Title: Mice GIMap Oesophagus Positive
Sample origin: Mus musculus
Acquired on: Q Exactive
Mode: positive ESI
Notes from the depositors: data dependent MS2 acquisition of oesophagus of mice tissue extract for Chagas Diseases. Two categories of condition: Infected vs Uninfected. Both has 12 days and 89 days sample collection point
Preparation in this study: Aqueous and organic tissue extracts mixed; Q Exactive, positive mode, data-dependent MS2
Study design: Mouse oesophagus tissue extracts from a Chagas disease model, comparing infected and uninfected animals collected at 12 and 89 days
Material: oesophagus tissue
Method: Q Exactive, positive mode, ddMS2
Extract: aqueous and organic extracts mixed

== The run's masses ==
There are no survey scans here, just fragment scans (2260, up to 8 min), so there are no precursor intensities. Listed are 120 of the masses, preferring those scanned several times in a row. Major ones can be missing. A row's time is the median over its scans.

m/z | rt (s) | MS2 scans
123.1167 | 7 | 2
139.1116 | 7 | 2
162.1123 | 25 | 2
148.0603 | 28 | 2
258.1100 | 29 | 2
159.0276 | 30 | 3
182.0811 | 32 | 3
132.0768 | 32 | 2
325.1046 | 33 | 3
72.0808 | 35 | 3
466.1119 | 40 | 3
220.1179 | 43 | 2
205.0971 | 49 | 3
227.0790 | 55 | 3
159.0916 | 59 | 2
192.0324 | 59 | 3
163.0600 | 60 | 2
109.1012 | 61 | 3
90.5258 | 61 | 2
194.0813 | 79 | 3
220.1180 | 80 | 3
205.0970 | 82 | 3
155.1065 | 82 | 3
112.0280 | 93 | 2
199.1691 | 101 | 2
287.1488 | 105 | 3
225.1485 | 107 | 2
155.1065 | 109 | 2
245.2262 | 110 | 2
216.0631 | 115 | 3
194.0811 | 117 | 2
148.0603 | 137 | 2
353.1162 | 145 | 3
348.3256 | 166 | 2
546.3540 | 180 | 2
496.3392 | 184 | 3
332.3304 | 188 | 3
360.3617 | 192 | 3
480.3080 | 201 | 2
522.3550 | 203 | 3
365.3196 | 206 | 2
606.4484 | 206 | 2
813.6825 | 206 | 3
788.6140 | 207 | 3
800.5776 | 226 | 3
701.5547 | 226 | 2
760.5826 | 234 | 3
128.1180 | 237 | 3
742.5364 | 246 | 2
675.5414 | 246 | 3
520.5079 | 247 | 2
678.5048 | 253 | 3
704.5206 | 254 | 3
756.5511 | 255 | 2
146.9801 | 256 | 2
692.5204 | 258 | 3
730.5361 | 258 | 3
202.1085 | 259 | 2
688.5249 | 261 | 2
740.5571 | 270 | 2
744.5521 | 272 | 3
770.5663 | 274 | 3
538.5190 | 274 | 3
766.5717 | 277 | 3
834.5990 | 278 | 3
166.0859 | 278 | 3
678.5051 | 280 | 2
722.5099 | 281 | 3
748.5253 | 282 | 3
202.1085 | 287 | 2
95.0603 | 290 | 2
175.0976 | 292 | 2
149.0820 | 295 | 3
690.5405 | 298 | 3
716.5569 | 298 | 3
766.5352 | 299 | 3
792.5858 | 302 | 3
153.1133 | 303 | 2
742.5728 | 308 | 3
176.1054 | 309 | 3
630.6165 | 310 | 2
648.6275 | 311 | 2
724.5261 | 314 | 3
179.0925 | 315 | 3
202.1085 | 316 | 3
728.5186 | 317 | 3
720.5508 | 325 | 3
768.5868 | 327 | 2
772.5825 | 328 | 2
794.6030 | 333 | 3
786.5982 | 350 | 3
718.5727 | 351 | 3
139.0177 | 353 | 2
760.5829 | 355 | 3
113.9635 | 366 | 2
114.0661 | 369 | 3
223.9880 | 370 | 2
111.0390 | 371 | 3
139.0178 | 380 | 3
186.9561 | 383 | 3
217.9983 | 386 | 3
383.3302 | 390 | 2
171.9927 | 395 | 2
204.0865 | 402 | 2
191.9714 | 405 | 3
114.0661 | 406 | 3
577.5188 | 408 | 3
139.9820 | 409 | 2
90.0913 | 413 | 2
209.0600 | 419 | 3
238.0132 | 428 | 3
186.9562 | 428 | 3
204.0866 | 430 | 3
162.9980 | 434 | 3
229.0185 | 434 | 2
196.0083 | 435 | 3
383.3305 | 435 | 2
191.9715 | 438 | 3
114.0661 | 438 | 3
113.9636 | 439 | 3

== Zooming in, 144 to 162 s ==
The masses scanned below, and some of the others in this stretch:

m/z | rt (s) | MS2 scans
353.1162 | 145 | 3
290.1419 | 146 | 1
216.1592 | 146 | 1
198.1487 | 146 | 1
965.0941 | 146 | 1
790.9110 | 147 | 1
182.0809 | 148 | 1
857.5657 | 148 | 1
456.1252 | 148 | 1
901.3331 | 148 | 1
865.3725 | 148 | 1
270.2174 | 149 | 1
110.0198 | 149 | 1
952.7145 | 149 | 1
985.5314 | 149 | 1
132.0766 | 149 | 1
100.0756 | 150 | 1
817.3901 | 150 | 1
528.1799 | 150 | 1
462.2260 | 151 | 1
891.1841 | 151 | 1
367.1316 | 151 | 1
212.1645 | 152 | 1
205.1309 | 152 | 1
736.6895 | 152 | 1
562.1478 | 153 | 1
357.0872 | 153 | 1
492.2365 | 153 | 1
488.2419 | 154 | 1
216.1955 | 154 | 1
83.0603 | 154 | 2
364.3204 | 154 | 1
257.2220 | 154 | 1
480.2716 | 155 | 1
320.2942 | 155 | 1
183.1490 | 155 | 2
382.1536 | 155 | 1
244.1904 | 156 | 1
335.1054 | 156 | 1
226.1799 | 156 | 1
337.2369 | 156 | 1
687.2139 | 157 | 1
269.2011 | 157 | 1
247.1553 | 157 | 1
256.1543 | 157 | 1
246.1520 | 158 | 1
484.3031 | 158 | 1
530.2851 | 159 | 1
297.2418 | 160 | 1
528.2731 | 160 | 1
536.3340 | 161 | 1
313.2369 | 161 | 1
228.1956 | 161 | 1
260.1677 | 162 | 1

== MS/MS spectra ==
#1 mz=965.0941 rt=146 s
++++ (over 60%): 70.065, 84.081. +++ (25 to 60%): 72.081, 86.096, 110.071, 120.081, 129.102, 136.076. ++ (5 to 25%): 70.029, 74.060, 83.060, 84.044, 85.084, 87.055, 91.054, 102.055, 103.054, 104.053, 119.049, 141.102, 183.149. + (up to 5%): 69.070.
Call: By mass alone: 141.102 C7H13N2O+, 136.076 C8H10NO+, 129.102 C6H13N2O+, 120.081 C8H10N+, 110.071 C5H8N3+, 103.054 C8H7+, 102.055 C4H8NO2+, 91.054 C7H7+, 87.055 C3H7N2O+, 86.096 C5H12N+, 84.081 C5H10N+, 84.044 C4H6NO+, 83.060 C4H7N2+, 74.060 C3H8NO+, 72.081 C4H10N+, 70.065 C4H8N+, 70.029 C3H4NO+.

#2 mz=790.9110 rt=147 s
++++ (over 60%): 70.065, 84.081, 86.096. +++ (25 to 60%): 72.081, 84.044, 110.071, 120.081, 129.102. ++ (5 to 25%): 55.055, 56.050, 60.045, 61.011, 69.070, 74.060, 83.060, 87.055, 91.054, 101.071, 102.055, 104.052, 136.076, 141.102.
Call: By mass alone: 141.102 C7H13N2O+, 136.076 C8H10NO+, 129.102 C6H13N2O+, 120.081 C8H10N+, 110.071 C5H8N3+, 102.055 C4H8NO2+, 101.071 C4H9N2O+, 91.054 C7H7+, 87.055 C3H7N2O+, 86.096 C5H12N+, 84.081 C5H10N+, 84.044 C4H6NO+, 83.060 C4H7N2+, 74.060 C3H8NO+, 72.081 C4H10N+, 70.065 C4H8N+, 69.070 C5H9+, 60.045 C2H6NO+, 56.050 C3H6N+, 55.055 C4H7+.

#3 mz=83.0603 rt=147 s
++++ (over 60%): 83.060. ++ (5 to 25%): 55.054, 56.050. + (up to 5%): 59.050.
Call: Likely formula C4H6N2 ([M+H]+, ion C4H7N2+).

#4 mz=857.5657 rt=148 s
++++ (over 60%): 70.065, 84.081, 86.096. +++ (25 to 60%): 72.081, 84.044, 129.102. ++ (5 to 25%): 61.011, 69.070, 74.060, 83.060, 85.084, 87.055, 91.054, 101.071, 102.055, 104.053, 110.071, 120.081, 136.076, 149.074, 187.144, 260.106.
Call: By mass alone: 136.076 C8H10NO+, 129.102 C6H13N2O+, 120.081 C8H10N+, 110.071 C5H8N3+, 102.055 C4H8NO2+, 101.071 C4H9N2O+, 91.054 C7H7+, 87.055 C3H7N2O+, 86.096 C5H12N+, 84.081 C5H10N+, 84.044 C4H6NO+, 83.060 C4H7N2+, 74.060 C3H8NO+, 72.081 C4H10N+, 70.065 C4H8N+, 69.070 C5H9+.

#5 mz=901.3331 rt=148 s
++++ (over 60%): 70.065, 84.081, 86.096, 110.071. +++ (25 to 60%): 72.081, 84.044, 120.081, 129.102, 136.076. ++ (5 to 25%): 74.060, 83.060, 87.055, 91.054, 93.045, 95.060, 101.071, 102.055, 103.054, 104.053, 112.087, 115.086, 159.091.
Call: By mass alone: 159.091 C10H11N2+, 136.076 C8H10NO+, 129.102 C6H13N2O+, 120.081 C8H10N+, 115.086 C5H11N2O+, 112.087 C5H10N3+, 110.071 C5H8N3+, 103.054 C8H7+, 102.055 C4H8NO2+, 101.071 C4H9N2O+, 95.060 C5H7N2+, 93.045 C5H5N2+, 91.054 C7H7+, 87.055 C3H7N2O+, 86.096 C5H12N+, 84.081 C5H10N+, 84.044 C4H6NO+, 83.060 C4H7N2+, 74.060 C3H8NO+, 72.081 C4H10N+, 70.065 C4H8N+.

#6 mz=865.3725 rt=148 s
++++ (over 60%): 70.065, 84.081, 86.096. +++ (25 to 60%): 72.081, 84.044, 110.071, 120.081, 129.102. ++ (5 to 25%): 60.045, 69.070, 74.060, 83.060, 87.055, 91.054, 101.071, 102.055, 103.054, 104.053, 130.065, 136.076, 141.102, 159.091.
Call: By mass alone: 159.091 C10H11N2+, 141.102 C7H13N2O+, 136.076 C8H10NO+, 130.065 C9H8N+, 129.102 C6H13N2O+, 120.081 C8H10N+, 110.071 C5H8N3+, 103.054 C8H7+, 102.055 C4H8NO2+, 101.071 C4H9N2O+, 91.054 C7H7+, 87.055 C3H7N2O+, 86.096 C5H12N+, 84.081 C5H10N+, 84.044 C4H6NO+, 83.060 C4H7N2+, 74.060 C3H8NO+, 72.081 C4H10N+, 70.065 C4H8N+, 69.070 C5H9+, 60.045 C2H6NO+.

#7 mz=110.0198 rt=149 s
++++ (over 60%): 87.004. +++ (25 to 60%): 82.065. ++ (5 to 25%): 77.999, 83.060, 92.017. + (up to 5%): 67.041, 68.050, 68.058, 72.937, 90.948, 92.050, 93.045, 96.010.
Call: Not annotated.

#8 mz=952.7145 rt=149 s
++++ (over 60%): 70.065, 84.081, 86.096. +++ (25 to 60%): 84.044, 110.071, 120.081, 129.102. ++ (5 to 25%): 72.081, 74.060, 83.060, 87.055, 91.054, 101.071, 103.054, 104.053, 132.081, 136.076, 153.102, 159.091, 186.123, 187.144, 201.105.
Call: By mass alone: 159.091 C10H11N2+, 153.102 C8H13N2O+, 136.076 C8H10NO+, 132.081 C9H10N+, 129.102 C6H13N2O+, 120.081 C8H10N+, 110.071 C5H8N3+, 103.054 C8H7+, 101.071 C4H9N2O+, 91.054 C7H7+, 87.055 C3H7N2O+, 86.096 C5H12N+, 84.081 C5H10N+, 84.044 C4H6NO+, 83.060 C4H7N2+, 74.060 C3H8NO+, 72.081 C4H10N+, 70.065 C4H8N+.

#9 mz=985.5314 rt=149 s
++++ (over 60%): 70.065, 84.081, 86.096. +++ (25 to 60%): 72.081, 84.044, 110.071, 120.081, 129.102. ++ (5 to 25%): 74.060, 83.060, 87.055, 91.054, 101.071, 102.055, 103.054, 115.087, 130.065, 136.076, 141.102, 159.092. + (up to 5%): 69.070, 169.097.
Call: By mass alone: 159.092 C10H11N2+, 141.102 C7H13N2O+, 136.076 C8H10NO+, 130.065 C9H8N+, 129.102 C6H13N2O+, 120.081 C8H10N+, 115.087 C5H11N2O+, 110.071 C5H8N3+, 103.054 C8H7+, 102.055 C4H8NO2+, 101.071 C4H9N2O+, 91.054 C7H7+, 87.055 C3H7N2O+, 86.096 C5H12N+, 84.081 C5H10N+, 84.044 C4H6NO+, 83.060 C4H7N2+, 74.060 C3H8NO+, 72.081 C4H10N+, 70.065 C4H8N+.

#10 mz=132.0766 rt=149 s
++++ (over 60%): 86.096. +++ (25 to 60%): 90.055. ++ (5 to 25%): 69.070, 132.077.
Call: Ion formula C4H10N3O2+; adduct and structure open. Much of the strong signal is not assigned to this ion.

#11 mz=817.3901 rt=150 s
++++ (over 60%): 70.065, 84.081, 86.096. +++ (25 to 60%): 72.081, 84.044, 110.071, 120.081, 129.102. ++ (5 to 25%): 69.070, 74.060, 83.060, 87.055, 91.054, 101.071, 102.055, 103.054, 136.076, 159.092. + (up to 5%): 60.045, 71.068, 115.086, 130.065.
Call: By mass alone: 159.092 C10H11N2+, 136.076 C8H10NO+, 129.102 C6H13N2O+, 120.081 C8H10N+, 110.071 C5H8N3+, 103.054 C8H7+, 102.055 C4H8NO2+, 101.071 C4H9N2O+, 91.054 C7H7+, 87.055 C3H7N2O+, 86.096 C5H12N+, 84.081 C5H10N+, 84.044 C4H6NO+, 83.060 C4H7N2+, 74.060 C3H8NO+, 72.081 C4H10N+, 70.065 C4H8N+, 69.070 C5H9+.

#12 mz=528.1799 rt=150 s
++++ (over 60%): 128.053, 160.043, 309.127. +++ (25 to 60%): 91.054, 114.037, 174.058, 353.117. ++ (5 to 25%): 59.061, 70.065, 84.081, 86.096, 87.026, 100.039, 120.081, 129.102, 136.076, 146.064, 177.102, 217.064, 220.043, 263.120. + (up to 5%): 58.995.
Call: Likely formula C26H29N3O7S ([M+H]+, ion C26H30N3O7S+). Estimated probability 0.91. Likely class: Peptidomimetics.
Candidates for C26H29N3O7S [M+H]+, with the chance of each:
  0.19 CC1(C)SC(C(NC(=O)Cc2ccccc2)C(=O)O)N(C(=O)CNC(=O)Cc2ccccc2)C1C(=O)O
  0.81 other
Fragment ions:
  58.995 C2H3S+
  59.061 C2H7N2+
  70.065 C4H8N+
  84.081 C5H10N+
  86.096 C5H12N+
  87.026 C4H7S+
  91.054 C7H7+
  100.039 C4H6NO2+
  114.037 C5H8NS+
  120.081 C8H10N+
  128.053 C6H10NS+
  129.102 C6H13N2O+
  136.076 C8H10NO+
  146.064 C6H12NOS+
  160.043 C6H10NO2S+
  174.058 C7H12NO2S+
  177.102 C10H13N2O+
  220.043 C11H10NO2S+
  263.120 C14H19N2OS+

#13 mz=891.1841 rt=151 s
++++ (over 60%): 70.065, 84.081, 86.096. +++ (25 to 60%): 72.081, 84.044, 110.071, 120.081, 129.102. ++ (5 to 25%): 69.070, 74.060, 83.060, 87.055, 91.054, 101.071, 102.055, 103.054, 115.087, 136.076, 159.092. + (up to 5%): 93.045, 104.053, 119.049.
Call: By mass alone: 159.092 C10H11N2+, 136.076 C8H10NO+, 129.102 C6H13N2O+, 120.081 C8H10N+, 115.087 C5H11N2O+, 110.071 C5H8N3+, 103.054 C8H7+, 102.055 C4H8NO2+, 101.071 C4H9N2O+, 91.054 C7H7+, 87.055 C3H7N2O+, 86.096 C5H12N+, 84.081 C5H10N+, 84.044 C4H6NO+, 83.060 C4H7N2+, 74.060 C3H8NO+, 72.081 C4H10N+, 70.065 C4H8N+, 69.070 C5H9+.

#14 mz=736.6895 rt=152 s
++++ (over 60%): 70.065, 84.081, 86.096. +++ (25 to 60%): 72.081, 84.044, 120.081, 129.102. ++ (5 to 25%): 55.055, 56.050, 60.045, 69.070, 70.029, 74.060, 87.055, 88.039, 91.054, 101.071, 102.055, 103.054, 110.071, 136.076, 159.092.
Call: By mass alone: 159.092 C10H11N2+, 136.076 C8H10NO+, 129.102 C6H13N2O+, 120.081 C8H10N+, 110.071 C5H8N3+, 103.054 C8H7+, 102.055 C4H8NO2+, 101.071 C4H9N2O+, 91.054 C7H7+, 88.039 C3H6NO2+, 87.055 C3H7N2O+, 86.096 C5H12N+, 84.081 C5H10N+, 84.044 C4H6NO+, 74.060 C3H8NO+, 72.081 C4H10N+, 70.065 C4H8N+, 70.029 C3H4NO+, 69.070 C5H9+, 60.045 C2H6NO+, 56.050 C3H6N+, 55.055 C4H7+. Ranked ion formulas (unconfirmed): C45H90N3O4+, score 0.16.

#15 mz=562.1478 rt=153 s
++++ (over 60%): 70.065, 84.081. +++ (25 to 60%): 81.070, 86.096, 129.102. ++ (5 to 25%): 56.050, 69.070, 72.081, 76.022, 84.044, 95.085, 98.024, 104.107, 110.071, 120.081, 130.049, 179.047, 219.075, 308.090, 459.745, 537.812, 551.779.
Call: By mass alone: 129.102 C6H13N2O+, 120.081 C8H10N+, 110.071 C5H8N3+, 104.107 C5H14NO+, 98.024 C4H4NO2+, 95.085 C7H11+, 86.096 C5H12N+, 84.081 C5H10N+, 84.044 C4H6NO+, 81.070 C6H9+, 72.081 C4H10N+, 70.065 C4H8N+, 69.070 C5H9+, 56.050 C3H6N+. Ranked ion formulas (unconfirmed): C25H28N3O10S+, score 0.11.

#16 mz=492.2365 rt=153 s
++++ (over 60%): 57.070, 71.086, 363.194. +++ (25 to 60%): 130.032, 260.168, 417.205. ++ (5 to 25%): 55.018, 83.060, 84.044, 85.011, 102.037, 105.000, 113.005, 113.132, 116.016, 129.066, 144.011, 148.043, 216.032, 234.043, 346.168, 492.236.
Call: Likely formula C21H37N3O8S ([M+H]+, ion C21H38N3O8S+). Estimated probability 0.97. Likely class: Carboxylic acids and derivatives.
Candidates for C21H37N3O8S [M+H]+, with the chance of each:
  0.13 CCCCC(CC)COC(=O)CCSCC(NC(=O)CCC(N)C(=O)O)C(=O)NCC(=O)O (in silico)
  0.04 CCCCCCCCOC(=O)CCSCC(NC(=O)CCC(N)C(=O)O)C(=O)NCC(=O)O (in silico)
  0.83 other
Fragment ions:
  55.018 C3H3O+
  57.070 C4H9+
  71.086 C5H11+
  83.060 C4H7N2+
  84.044 C4H6NO+
  85.011 C4H5S+
  102.037 C4H8NS+
  105.000 C3H5O2S+
  113.005 C5H5OS+
  113.132 C8H17+
  116.016 C4H6NOS+
  129.066 C5H9N2O2+
  130.032 C5H8NOS+
  144.011 C5H6NO2S+
  148.043 C5H10NO2S+
  216.032 C8H10NO4S+
  234.043 C8H12NO5S+
  260.168 C13H26NO2S+
  346.168 C16H28NO5S+
  363.194 C16H31N2O5S+
  417.205 C19H33N2O6S+ (C2H5NO2 lost)
  492.236 C21H38N3O8S+ precursor

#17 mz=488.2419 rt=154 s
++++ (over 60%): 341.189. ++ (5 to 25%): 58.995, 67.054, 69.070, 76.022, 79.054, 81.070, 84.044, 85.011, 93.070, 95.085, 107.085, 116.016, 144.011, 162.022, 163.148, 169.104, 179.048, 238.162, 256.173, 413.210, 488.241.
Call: Ranked ion formulas (unconfirmed): C22H38N3O7S+, score 0.72. Top candidate: [M+H]+ of C22H37N3O7S. If C22H38N3O7S+: assigned ions: 413.210 C20H33N2O5S+, 341.189 C17H29N2O3S+, 256.173 C14H26NOS+, 238.162 C14H24NS+, 169.104 C10H17S+, 163.148 C12H19+, 162.022 C5H8NO3S+, 144.011 C5H6NO2S+, 116.016 C4H6NOS+, 107.085 C8H11+, 95.085 C7H11+, 93.070 C7H9+, 85.011 C4H5S+, 84.044 C4H6NO+, 81.070 C6H9+, 79.054 C6H7+, 76.022 C2H6NS+, 69.070 C5H9+, 67.054 C5H7+, 58.995 C2H3S+.

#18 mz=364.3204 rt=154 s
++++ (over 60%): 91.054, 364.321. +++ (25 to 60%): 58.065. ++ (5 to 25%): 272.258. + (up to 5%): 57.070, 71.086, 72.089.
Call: Ion formula C23H42NO2+; adduct and structure open. Estimated probability 1.00. Likely class: Benzene and substituted derivatives.
Fragment ions:
  58.065 C3H8N+
  71.086 C5H11+
  91.054 C7H7+
  272.258 C16H34NO2+ (C7H8 lost)
  364.321 C23H42NO2+ precursor

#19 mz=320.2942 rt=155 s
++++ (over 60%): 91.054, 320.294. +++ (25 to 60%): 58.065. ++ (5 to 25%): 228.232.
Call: Likely formula C21H38NO ([M]+, ion C21H38NO+). Estimated probability 0.96.
Fragment ions:
  58.065 C3H8N+
  91.054 C7H7+
  228.232 C14H30NO+ (C7H8 lost)
  320.294 C21H38NO+ precursor

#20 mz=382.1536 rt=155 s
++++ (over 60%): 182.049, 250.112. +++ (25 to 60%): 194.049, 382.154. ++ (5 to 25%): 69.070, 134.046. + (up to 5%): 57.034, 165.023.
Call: Likely CSc1nc(NCC=C(C)C)c2ncn(C3OC(CO)C(O)C3O)c2n1 (C16H23N5O4S, [M+H]+). Estimated probability 0.78. Likely class: Purine nucleosides.
Candidates for C16H23N5O4S [M+H]+, with the chance of each:
  0.78 CSc1nc(NCC=C(C)C)c2ncn(C3OC(CO)C(O)C3O)c2n1
  0.22 other
Fragment ions:
  69.070 C5H9+ (piece *CC=C(C)C)
  134.046 C5H4N5+
  182.049 C6H8N5S+
  194.049 C7H8N5S+
  250.112 C11H16N5S+ (piece *n1cnc2c(NCC=C(C)C)nc(SC)nc21)
  382.154 C16H24N5O4S+ precursor

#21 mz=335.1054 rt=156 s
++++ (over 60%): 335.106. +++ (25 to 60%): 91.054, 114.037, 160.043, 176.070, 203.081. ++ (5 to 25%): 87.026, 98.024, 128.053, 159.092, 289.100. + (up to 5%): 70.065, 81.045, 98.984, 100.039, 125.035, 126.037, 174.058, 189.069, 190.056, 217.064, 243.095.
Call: [M+H]+ of C16H18N2O4S; probably Penicillin G, CC1(C)SC2C(NC(=O)Cc3ccccc3)C(=O)N2C1C(=O)O or a near isomer. Estimated probability 0.82. Likely class: Peptidomimetics.
Fragment ions:
  70.065 C4H8N+
  81.045 C4H5N2+
  87.026 C4H7S+
  91.054 C7H7+
  98.024 C4H4NO2+
  100.039 C4H6NO2+
  114.037 C5H8NS+
  125.035 C5H5N2O2+
  126.037 C6H8NS+
  128.053 C6H10NS+
  159.092 C10H11N2+
  160.043 C6H10NO2S+
  174.058 C7H12NO2S+
  176.070 C10H10NO2+
  203.081 C11H11N2O2+
  217.064 C8H13N2O3S+
  243.095 C14H15N2S+ (C2H4O4 lost)
  289.100 C15H17N2O2S+ (CH2O2 lost)
  335.106 C16H19N2O4S+ precursor

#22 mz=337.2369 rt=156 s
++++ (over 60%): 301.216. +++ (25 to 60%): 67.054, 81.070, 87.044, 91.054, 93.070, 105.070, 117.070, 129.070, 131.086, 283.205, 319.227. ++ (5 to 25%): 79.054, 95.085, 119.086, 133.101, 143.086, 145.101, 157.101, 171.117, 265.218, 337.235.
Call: Ion formula C20H33O4+; adduct and structure open. Estimated probability 1.00.
Fragment ions:
  67.054 C5H7+
  79.054 C6H7+
  81.070 C6H9+
  87.044 C4H7O2+
  91.054 C7H7+
  93.070 C7H9+
  95.085 C7H11+
  105.070 C8H9+
  117.070 C9H9+
  119.086 C9H11+
  129.070 C10H9+
  131.086 C10H11+
  133.101 C10H13+
  143.086 C11H11+
  145.101 C11H13+
  157.101 C12H13+
  171.117 C13H15+
  283.205 C20H27O+ (3 H2O lost)
  301.216 C20H29O2+ (2 H2O lost)
  319.227 C20H31O3+ (H2O lost)
  337.235 C20H33O4+ precursor

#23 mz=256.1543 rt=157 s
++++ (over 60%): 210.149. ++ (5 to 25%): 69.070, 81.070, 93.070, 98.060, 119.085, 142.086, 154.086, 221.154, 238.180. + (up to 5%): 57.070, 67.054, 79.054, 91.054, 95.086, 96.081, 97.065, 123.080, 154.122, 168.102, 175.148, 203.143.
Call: Likely formula C13H21NO4 ([M+H]+, ion C13H22NO4+). Estimated probability 0.71.
Fragment ions:
  67.054 C5H7+
  69.070 C5H9+
  79.054 C6H7+
  81.070 C6H9+
  91.054 C7H7+
  93.070 C7H9+
  95.086 C7H11+
  96.081 C6H10N+
  98.060 C5H8NO+
  119.085 C9H11+
  142.086 C7H12NO2+
  154.086 C8H12NO2+
  154.122 C9H16NO+
  168.102 C9H14NO2+ (C4H8O2 lost)
  210.149 C12H20NO2+ (CH2O2 lost)

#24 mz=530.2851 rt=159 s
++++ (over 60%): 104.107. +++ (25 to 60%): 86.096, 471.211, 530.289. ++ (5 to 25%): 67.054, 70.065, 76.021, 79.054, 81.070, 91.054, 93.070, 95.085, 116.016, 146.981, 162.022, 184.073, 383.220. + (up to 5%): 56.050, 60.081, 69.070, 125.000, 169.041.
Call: Likely formula C24H46NO8P ([M+Na]+, ion C24H46NNaO8P+). Estimated probability 0.76. Likely class: Glycerophospholipids.
Fragment ions:
  56.050 C3H6N+
  60.081 C3H10N+
  67.054 C5H7+
  69.070 C5H9+
  70.065 C4H8N+
  79.054 C6H7+
  81.070 C6H9+
  86.096 C5H12N+
  91.054 C7H7+
  93.070 C7H9+
  95.085 C7H11+
  104.107 C5H14NO+
  146.981 C2H5NaO4P+
  471.211 C21H37NaO8P+ (C3H9N lost)
  530.289 C24H46NNaO8P+ precursor

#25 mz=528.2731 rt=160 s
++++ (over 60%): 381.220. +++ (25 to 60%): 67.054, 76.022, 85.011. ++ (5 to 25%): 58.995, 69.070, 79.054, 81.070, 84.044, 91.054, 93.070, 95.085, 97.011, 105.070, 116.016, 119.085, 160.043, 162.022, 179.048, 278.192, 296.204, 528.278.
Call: By mass alone: 119.085 C9H11+, 105.070 C8H9+, 95.085 C7H11+, 93.070 C7H9+, 91.054 C7H7+, 84.044 C4H6NO+, 81.070 C6H9+, 79.054 C6H7+, 69.070 C5H9+, 67.054 C5H7+. Ranked ion formulas (unconfirmed): C25H42N3O7S+, score 0.47.

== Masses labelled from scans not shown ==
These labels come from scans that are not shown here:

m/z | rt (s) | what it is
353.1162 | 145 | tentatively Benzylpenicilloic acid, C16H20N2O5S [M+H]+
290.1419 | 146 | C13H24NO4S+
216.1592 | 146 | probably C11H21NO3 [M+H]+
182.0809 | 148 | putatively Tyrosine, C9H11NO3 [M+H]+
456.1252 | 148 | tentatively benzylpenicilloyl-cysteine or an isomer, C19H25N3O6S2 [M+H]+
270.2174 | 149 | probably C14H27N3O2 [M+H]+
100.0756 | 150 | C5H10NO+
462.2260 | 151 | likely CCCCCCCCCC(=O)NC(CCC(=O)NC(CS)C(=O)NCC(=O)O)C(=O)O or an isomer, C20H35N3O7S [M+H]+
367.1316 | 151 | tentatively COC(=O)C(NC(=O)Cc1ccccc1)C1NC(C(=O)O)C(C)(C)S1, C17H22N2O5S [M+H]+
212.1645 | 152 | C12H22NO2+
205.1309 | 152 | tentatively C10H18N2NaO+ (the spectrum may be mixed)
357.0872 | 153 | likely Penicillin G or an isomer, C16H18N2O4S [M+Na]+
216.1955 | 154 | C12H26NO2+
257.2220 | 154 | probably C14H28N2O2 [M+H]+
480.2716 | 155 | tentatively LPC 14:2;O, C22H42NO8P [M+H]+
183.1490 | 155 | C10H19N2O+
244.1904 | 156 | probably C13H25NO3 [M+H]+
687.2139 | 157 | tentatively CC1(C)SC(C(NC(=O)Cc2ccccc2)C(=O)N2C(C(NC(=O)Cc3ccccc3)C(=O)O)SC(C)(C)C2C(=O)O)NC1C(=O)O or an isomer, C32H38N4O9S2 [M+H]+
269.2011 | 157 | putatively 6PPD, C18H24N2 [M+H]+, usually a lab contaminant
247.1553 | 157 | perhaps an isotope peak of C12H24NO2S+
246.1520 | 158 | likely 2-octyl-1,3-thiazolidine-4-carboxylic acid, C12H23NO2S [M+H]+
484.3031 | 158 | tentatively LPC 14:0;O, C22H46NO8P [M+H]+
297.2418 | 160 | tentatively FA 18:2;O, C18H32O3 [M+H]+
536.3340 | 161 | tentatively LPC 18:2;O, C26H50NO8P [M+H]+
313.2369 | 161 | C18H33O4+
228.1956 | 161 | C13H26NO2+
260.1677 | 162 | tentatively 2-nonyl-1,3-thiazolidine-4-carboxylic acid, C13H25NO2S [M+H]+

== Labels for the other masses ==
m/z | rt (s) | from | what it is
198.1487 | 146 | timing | probably [M+H-H2O]+ of the molecule that gives 216.1592 (C11H21NO3)
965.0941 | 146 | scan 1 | unknown
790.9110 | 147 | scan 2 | unknown
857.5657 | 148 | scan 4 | unknown
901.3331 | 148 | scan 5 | unknown
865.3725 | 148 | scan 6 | unknown
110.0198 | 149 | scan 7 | unknown
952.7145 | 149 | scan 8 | unknown
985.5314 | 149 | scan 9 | unknown
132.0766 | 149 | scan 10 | probably C4H10N3O2+ (the spectrum may be mixed)
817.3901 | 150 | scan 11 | unknown
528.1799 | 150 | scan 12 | probably C26H29N3O7S [M+H]+
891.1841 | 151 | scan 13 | unknown
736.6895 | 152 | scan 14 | unknown
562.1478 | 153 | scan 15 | unknown
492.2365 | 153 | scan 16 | probably C21H37N3O8S [M+H]+
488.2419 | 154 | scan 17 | unknown
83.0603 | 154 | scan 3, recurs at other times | probably C4H6N2 [M+H]+ (perhaps background, or a peak's tail)
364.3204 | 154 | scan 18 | C23H42NO2+
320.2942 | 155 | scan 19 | probably C21H38NO [M]+
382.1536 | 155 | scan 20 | likely CSc1nc(NCC=C(C)C)c2ncn(C3OC(CO)C(O)C3O)c2n1, C16H23N5O4S [M+H]+
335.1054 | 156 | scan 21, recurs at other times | likely Penicillin G or an isomer, C16H18N2O4S [M+H]+ (perhaps background, or a peak's tail)
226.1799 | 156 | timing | probably [M+H-H2O]+ of the molecule that gives 244.1904 (C13H25NO3)
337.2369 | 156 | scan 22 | C20H33O4+
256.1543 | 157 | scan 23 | probably C13H21NO4 [M+H]+
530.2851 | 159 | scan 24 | probably C24H46NO8P [M+Na]+
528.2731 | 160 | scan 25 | unknown

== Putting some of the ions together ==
- At 146 s, 2 masses probably come from one molecule, C11H21NO3: 216.1592 [M+H]+ and 198.1487 [M+H-H2O]+.
- At 156 s, 2 masses probably come from one molecule, C13H25NO3: 244.1904 [M+H]+ and 226.1799 [M+H-H2O]+.